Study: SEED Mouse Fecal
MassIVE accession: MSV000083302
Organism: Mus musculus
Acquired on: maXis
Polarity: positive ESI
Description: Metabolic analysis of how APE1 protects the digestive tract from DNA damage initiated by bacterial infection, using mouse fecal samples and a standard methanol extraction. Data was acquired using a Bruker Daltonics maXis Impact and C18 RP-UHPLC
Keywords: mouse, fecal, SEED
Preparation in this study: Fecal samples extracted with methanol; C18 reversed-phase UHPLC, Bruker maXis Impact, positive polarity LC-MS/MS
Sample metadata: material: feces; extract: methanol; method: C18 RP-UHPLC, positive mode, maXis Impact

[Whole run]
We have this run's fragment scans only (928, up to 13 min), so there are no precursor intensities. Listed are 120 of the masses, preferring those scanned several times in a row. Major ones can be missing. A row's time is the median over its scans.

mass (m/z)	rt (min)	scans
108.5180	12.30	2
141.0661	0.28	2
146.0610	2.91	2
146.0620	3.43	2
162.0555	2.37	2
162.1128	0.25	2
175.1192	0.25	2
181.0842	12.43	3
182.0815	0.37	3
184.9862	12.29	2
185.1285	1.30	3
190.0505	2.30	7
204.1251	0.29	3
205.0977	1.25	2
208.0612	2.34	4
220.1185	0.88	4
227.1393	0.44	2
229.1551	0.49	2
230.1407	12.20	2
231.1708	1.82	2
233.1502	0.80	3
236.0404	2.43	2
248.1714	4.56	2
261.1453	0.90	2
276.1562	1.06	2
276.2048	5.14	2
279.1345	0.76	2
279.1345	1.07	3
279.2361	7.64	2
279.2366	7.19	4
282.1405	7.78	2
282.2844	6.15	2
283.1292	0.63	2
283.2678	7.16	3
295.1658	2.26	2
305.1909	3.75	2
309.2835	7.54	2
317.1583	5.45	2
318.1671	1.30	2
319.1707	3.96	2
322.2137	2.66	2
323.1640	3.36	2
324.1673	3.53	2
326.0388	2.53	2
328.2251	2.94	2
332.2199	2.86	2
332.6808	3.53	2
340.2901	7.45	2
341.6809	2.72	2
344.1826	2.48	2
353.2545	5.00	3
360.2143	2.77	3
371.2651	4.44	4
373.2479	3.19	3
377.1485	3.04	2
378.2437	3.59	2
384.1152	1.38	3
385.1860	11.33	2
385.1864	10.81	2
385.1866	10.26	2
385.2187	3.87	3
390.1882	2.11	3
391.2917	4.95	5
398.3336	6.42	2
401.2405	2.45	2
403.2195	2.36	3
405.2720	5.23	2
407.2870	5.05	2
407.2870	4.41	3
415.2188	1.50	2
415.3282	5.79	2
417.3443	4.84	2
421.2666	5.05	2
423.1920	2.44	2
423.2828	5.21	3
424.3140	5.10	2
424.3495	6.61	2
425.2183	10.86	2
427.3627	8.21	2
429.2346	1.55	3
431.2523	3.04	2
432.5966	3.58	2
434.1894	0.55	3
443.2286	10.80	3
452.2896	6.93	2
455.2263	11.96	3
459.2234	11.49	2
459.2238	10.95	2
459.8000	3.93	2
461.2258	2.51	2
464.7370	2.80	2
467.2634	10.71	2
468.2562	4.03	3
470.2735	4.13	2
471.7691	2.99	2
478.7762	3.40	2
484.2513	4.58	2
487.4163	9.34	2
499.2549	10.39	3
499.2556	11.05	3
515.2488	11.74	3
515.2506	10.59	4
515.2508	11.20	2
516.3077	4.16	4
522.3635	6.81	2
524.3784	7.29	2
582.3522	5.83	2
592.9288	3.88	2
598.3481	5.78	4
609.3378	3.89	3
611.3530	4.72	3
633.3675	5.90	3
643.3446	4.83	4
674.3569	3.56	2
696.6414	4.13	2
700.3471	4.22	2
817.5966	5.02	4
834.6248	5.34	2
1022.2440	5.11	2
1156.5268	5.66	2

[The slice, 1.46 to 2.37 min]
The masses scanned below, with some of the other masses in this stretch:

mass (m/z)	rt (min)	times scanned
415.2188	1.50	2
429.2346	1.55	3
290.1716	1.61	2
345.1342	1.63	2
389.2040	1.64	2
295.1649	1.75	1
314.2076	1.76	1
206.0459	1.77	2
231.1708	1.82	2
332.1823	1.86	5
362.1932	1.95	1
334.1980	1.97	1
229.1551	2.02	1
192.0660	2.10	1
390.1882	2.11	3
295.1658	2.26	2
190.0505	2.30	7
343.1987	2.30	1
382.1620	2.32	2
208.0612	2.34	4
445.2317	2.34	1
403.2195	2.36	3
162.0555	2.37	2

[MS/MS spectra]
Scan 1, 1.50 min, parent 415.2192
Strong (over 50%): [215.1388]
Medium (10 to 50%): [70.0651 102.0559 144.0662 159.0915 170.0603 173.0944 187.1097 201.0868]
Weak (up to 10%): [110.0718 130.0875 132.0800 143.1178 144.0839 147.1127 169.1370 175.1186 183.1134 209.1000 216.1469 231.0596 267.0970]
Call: Low-mass fragments fit 102.0559 C4H8NO2+, 70.0651 C4H8N+. No confident formula. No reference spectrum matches.

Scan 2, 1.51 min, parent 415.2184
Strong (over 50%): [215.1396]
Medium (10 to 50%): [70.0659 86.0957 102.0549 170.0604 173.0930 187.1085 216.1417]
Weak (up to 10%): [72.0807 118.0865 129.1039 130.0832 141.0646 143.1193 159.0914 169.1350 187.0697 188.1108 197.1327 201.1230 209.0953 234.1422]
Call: Low-mass fragments fit 118.0865 C5H12NO2+, 102.0549 C4H8NO2+, 86.0957 C5H12N+, 72.0807 C4H10N+, 70.0659 C4H8N+. No confident formula. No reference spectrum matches.

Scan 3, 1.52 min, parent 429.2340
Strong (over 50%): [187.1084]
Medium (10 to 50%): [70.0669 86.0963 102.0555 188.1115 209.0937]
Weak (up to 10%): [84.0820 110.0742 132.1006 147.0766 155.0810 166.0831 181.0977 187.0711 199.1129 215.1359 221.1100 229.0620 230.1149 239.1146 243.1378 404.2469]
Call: Low-mass fragments fit 102.0555 C4H8NO2+, 86.0963 C5H12N+, 84.0820 C5H10N+, 70.0669 C4H8N+. No confident formula. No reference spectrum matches.

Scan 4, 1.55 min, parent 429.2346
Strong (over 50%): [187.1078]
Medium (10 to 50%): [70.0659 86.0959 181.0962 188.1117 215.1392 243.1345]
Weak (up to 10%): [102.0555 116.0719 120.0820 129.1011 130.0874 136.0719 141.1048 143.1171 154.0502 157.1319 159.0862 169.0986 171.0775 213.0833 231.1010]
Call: Low-mass fragments fit 141.1048 C7H13N2O+, 116.0719 C5H10NO2+, 102.0555 C4H8NO2+, 86.0959 C5H12N+, 70.0659 C4H8N+. No confident formula. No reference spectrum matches.

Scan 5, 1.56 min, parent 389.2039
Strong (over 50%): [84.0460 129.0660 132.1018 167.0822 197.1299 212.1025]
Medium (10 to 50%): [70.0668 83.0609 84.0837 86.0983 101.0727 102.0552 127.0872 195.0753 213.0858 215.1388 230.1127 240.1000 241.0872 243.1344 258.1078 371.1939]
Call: Precursor loses H2O to 371.1939. [M+H]+ of C16H28N4O7; a weak lead is Glu-Gln-Leu, CC(C)CC(NC(=O)C(CCC(N)=O)NC(=O)C(N)CCC(=O)O)C(=O)O or something close to it. (p = 0.51).
Possible structures for C16H28N4O7 [M+H]+ (probability):
19% Glu-Gln-Leu, CC(C)CC(NC(=O)C(CCC(N)=O)NC(=O)C(N)CCC(=O)O)C(=O)O
6% Gln-Glu-Ile, CCC(C)C(NC(=O)C(CCC(=O)O)NC(=O)C(N)CCC(N)=O)C(=O)O
5% Gln-Glu-Leu, CC(C)CC(NC(=O)C(CCC(=O)O)NC(=O)C(N)CCC(N)=O)C(=O)O
4% Glu-Gln-Ile, CCC(C)C(NC(=O)C(CCC(N)=O)NC(=O)C(N)CCC(=O)O)C(=O)O
66% other

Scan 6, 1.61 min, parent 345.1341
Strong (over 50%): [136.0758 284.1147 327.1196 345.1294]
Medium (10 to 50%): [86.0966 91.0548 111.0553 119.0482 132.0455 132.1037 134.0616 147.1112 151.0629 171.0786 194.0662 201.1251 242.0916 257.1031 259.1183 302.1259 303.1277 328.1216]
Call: Precursor loses HNCO to 302.1259. Low-mass fragments fit 86.0966 C5H12N+. Ranked ion formulas (unconfirmed): C14H21N2O8+ 0.16. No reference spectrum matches.

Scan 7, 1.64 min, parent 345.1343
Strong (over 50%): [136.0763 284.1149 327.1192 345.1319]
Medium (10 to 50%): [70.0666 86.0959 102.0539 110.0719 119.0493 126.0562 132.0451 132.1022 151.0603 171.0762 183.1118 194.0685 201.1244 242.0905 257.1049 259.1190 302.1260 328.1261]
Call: Precursor loses HNCO to 302.1260. Low-mass fragments fit 102.0539 C4H8NO2+, 86.0959 C5H12N+, 70.0666 C4H8N+. No confident formula. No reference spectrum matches.

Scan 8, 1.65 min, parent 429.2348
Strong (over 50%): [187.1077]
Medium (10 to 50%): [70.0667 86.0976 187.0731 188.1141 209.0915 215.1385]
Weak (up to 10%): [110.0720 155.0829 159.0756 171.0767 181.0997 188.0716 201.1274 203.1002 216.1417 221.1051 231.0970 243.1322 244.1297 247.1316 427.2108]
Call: Low-mass fragments fit 86.0976 C5H12N+, 70.0667 C4H8N+. No confident formula. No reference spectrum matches.

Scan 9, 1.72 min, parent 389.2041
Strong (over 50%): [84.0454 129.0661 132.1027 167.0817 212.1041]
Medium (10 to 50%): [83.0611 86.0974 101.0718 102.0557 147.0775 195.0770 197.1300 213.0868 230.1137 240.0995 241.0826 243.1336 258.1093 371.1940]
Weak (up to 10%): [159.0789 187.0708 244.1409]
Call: Precursor loses H2O to 371.1940. [M+H]+ of C16H28N4O7; a weak lead is Glu-Gln-Leu, CC(C)CC(NC(=O)C(CCC(N)=O)NC(=O)C(N)CCC(=O)O)C(=O)O or something close to it. (p = 0.51).
Possible structures for C16H28N4O7 [M+H]+ (probability):
24% Glu-Gln-Leu, CC(C)CC(NC(=O)C(CCC(N)=O)NC(=O)C(N)CCC(=O)O)C(=O)O
6% Glu-Gln-Ile, CCC(C)C(NC(=O)C(CCC(N)=O)NC(=O)C(N)CCC(=O)O)C(=O)O
3% Gln-Glu-Leu, CC(C)CC(NC(=O)C(CCC(=O)O)NC(=O)C(N)CCC(N)=O)C(=O)O
67% other

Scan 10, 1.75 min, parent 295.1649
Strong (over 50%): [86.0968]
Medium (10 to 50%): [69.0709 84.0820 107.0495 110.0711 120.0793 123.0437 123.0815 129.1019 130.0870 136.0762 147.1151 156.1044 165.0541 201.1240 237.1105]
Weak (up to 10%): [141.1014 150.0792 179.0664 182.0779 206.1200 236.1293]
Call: Assigned product ions: 136.0762 C8H10NO+, 86.0968 C5H12N+, 84.0820 C5H10N+. Likely H-Leu-Tyr-OH, CC(C)CC(N)C(=O)NC(Cc1ccc(O)cc1)C(=O)O or a close isomer (C15H22N2O4, [M+H]+). (p = 0.82).
Possible structures for C15H22N2O4 [M+H]+ (probability):
26% H-Leu-Tyr-OH, CC(C)CC(N)C(=O)NC(Cc1ccc(O)cc1)C(=O)O
13% Ile-Tyr, CCC(C)C(N)C(=O)NC(Cc1ccc(O)cc1)C(=O)O
4% 2-(6-aminohexanoylamino)-3-(4-hydroxyphenyl)propanoic acid, NCCCCCC(=O)NC(Cc1ccc(O)cc1)C(=O)O
57% other

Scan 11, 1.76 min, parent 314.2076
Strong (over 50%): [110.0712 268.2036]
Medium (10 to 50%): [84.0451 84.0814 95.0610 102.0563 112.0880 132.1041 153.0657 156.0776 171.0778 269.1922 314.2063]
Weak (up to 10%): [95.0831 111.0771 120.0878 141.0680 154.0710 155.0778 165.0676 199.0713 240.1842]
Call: Precursor loses CH2O2 to 268.2036. Composition C15H28N3O4+; not identified further. This scan alone may not settle the call. (p = 0.97)

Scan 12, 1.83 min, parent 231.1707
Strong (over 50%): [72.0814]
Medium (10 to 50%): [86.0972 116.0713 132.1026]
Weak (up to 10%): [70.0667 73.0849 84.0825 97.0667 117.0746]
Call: Likely formula C11H22N2O3 ([M+H]+, ion C11H23N2O3+). (p = 0.98)

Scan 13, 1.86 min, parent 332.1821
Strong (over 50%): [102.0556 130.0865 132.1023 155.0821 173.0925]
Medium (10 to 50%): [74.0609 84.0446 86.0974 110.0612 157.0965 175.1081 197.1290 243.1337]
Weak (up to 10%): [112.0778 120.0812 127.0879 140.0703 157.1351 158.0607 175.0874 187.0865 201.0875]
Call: Likely formula C14H25N3O6 ([M+H]+, ion C14H26N3O6+). (p = 0.84)

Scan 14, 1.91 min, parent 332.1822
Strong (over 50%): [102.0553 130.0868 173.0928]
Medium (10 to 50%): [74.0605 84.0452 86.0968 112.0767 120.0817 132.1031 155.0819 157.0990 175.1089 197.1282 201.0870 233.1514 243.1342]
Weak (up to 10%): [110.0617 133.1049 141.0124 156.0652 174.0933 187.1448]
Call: Likely formula C14H25N3O6 ([M+H]+, ion C14H26N3O6+). (p = 0.84)

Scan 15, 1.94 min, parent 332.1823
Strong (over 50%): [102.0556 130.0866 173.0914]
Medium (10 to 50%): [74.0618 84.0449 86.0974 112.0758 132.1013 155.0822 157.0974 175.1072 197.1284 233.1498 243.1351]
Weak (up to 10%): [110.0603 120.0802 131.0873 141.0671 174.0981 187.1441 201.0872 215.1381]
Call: Fragment formulas: 173.0914 C7H13N2O3+, 130.0866 C6H12NO2+, 102.0556 C4H8NO2+. Likely formula C14H25N3O6 ([M+H]+, ion C14H26N3O6+). (p = 0.85)

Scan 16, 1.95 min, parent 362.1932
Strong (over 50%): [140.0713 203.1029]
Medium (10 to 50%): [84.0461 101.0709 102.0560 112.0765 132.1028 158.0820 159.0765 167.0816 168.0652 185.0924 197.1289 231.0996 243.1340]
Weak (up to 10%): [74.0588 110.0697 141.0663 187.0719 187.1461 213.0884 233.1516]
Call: [M+H]+ of C15H27N3O7; a weak lead is Glu-Thr-Ile, CCC(C)C(NC(=O)C(NC(=O)C(N)CCC(=O)O)C(C)O)C(=O)O or something close to it. (p = 0.50)

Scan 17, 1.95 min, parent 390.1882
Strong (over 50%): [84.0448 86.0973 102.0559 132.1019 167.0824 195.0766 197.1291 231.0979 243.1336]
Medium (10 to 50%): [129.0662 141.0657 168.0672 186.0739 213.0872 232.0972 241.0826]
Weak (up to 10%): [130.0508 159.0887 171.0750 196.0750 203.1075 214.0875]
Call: Fragment formulas: 231.0979 C9H15N2O5+, 195.0766 C9H11N2O3+, 132.1019 C6H14NO2+. [M+H]+ of C16H27N3O8; a weak lead is Glu-Glu-Ile, CCC(C)C(NC(=O)C(CCC(=O)O)NC(=O)C(N)CCC(=O)O)C(=O)O or something close to it. (p = 0.52)

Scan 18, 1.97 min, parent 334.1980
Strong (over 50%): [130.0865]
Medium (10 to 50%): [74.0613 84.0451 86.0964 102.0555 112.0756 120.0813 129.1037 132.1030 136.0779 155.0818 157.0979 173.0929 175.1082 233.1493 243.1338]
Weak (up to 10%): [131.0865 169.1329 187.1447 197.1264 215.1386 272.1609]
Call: Precursor loses C3H9NO2 to 243.1338. Best ion formula, uncertain: C14H28N3O6+. This ion alone may not settle the call. (p = 0.62)

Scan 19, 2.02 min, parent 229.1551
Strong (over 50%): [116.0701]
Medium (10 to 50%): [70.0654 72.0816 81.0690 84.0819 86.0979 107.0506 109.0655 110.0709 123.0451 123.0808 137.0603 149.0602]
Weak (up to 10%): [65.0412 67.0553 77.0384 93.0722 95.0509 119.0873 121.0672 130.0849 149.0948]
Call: Assigned product ions: 116.0701 C5H10NO2+, 109.0655 C7H9O+. Likely formula C11H20N2O3 ([M+H]+, ion C11H21N2O3+). (p = 0.83). Likely class: Carboxylic acids and derivatives.
Possible structures for C11H20N2O3 [M+H]+ (probability):
15% Leucylproline, CC(C)CC(N)C(=O)N1CCCC1C(=O)O
85% other

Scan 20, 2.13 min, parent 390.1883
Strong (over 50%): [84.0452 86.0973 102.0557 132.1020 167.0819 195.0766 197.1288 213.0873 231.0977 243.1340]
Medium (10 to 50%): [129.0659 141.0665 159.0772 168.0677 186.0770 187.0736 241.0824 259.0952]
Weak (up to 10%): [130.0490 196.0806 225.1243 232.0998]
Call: Assigned product ions: 231.0977 C9H15N2O5+, 132.1020 C6H14NO2+, 102.0557 C4H8NO2+, 84.0452 C4H6NO+. [M+H]+ of C16H27N3O8; a weak lead is Glu-Glu-Ile, CCC(C)C(NC(=O)C(CCC(=O)O)NC(=O)C(N)CCC(=O)O)C(=O)O or something close to it. (p = 0.52)

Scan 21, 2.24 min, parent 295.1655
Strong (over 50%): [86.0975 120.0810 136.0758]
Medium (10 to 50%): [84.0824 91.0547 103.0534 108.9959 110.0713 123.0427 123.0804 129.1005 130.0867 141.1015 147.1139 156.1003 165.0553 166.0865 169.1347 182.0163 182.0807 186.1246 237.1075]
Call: Likely formula C15H22N2O4 ([M+H]+, ion C15H23N2O4+). This scan alone may not settle the call. (p = 0.75).
Possible structures for C15H22N2O4 [M+H]+ (probability):
15% H-Leu-Tyr-OH, CC(C)CC(N)C(=O)NC(Cc1ccc(O)cc1)C(=O)O
3% Ile-Tyr, CCC(C)C(N)C(=O)NC(Cc1ccc(O)cc1)C(=O)O
82% other

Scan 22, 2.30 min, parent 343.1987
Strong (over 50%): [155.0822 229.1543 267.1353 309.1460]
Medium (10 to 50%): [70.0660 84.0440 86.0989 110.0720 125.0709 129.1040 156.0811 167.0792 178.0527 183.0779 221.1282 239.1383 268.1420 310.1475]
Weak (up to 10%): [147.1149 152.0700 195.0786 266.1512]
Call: Likely formula C15H26N4O5 ([M+H]+, ion C15H27N4O5+). (p = 0.94)

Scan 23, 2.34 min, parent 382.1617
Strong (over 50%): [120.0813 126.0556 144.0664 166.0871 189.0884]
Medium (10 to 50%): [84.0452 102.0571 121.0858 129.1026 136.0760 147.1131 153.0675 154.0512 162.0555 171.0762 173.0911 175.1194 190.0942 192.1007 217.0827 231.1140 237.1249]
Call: Peaks explained: 189.0884 C7H13N2O4+, 166.0871 C9H12NO2+, 126.0556 C6H8NO2+, 120.0813 C8H10N+. [M+H]+ of C17H23N3O7; a weak lead is Glu-Ser-Phe, NC(CCC(=O)O)C(=O)NC(CO)C(=O)NC(Cc1ccccc1)C(=O)O or something close to it. (p = 0.50)

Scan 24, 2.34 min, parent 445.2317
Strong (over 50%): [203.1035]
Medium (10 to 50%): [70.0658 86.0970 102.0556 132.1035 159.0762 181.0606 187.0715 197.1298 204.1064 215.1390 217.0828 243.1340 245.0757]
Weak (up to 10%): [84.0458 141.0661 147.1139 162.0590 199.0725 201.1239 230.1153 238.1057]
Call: Low-mass fragments fit 102.0556 C4H8NO2+, 86.0970 C5H12N+, 84.0458 C4H6NO+, 70.0658 C4H8N+. No confident formula. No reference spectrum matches.

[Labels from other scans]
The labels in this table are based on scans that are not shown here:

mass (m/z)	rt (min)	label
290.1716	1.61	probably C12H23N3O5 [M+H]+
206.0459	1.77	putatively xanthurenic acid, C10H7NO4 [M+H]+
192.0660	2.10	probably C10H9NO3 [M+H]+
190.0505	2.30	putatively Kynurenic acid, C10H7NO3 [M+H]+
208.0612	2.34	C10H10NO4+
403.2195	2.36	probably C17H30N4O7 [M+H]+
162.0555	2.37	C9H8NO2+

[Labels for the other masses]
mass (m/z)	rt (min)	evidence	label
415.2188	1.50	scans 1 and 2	not assigned
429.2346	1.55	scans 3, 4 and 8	not assigned
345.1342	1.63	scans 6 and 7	not assigned
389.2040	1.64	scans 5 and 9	tentatively Glu-Gln-Leu or an isomer, C16H28N4O7 [M+H]+
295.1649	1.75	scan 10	likely H-Leu-Tyr-OH or an isomer, C15H22N2O4 [M+H]+
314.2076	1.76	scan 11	probably C15H28N3O4+
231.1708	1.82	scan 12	probably C11H22N2O3 [M+H]+
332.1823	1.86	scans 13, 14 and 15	probably C14H25N3O6 [M+H]+
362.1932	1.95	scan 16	tentatively Glu-Thr-Ile or an isomer, C15H27N3O7 [M+H]+
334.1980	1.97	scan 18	tentatively C14H28N3O6+
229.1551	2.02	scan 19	probably C11H20N2O3 [M+H]+
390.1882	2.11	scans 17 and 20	tentatively Glu-Glu-Ile or an isomer, C16H27N3O8 [M+H]+
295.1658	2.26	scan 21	probably C15H22N2O4 [M+H]+
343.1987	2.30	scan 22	probably C15H26N4O5 [M+H]+
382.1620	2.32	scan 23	tentatively Glu-Ser-Phe or an isomer, C17H23N3O7 [M+H]+
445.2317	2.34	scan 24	not assigned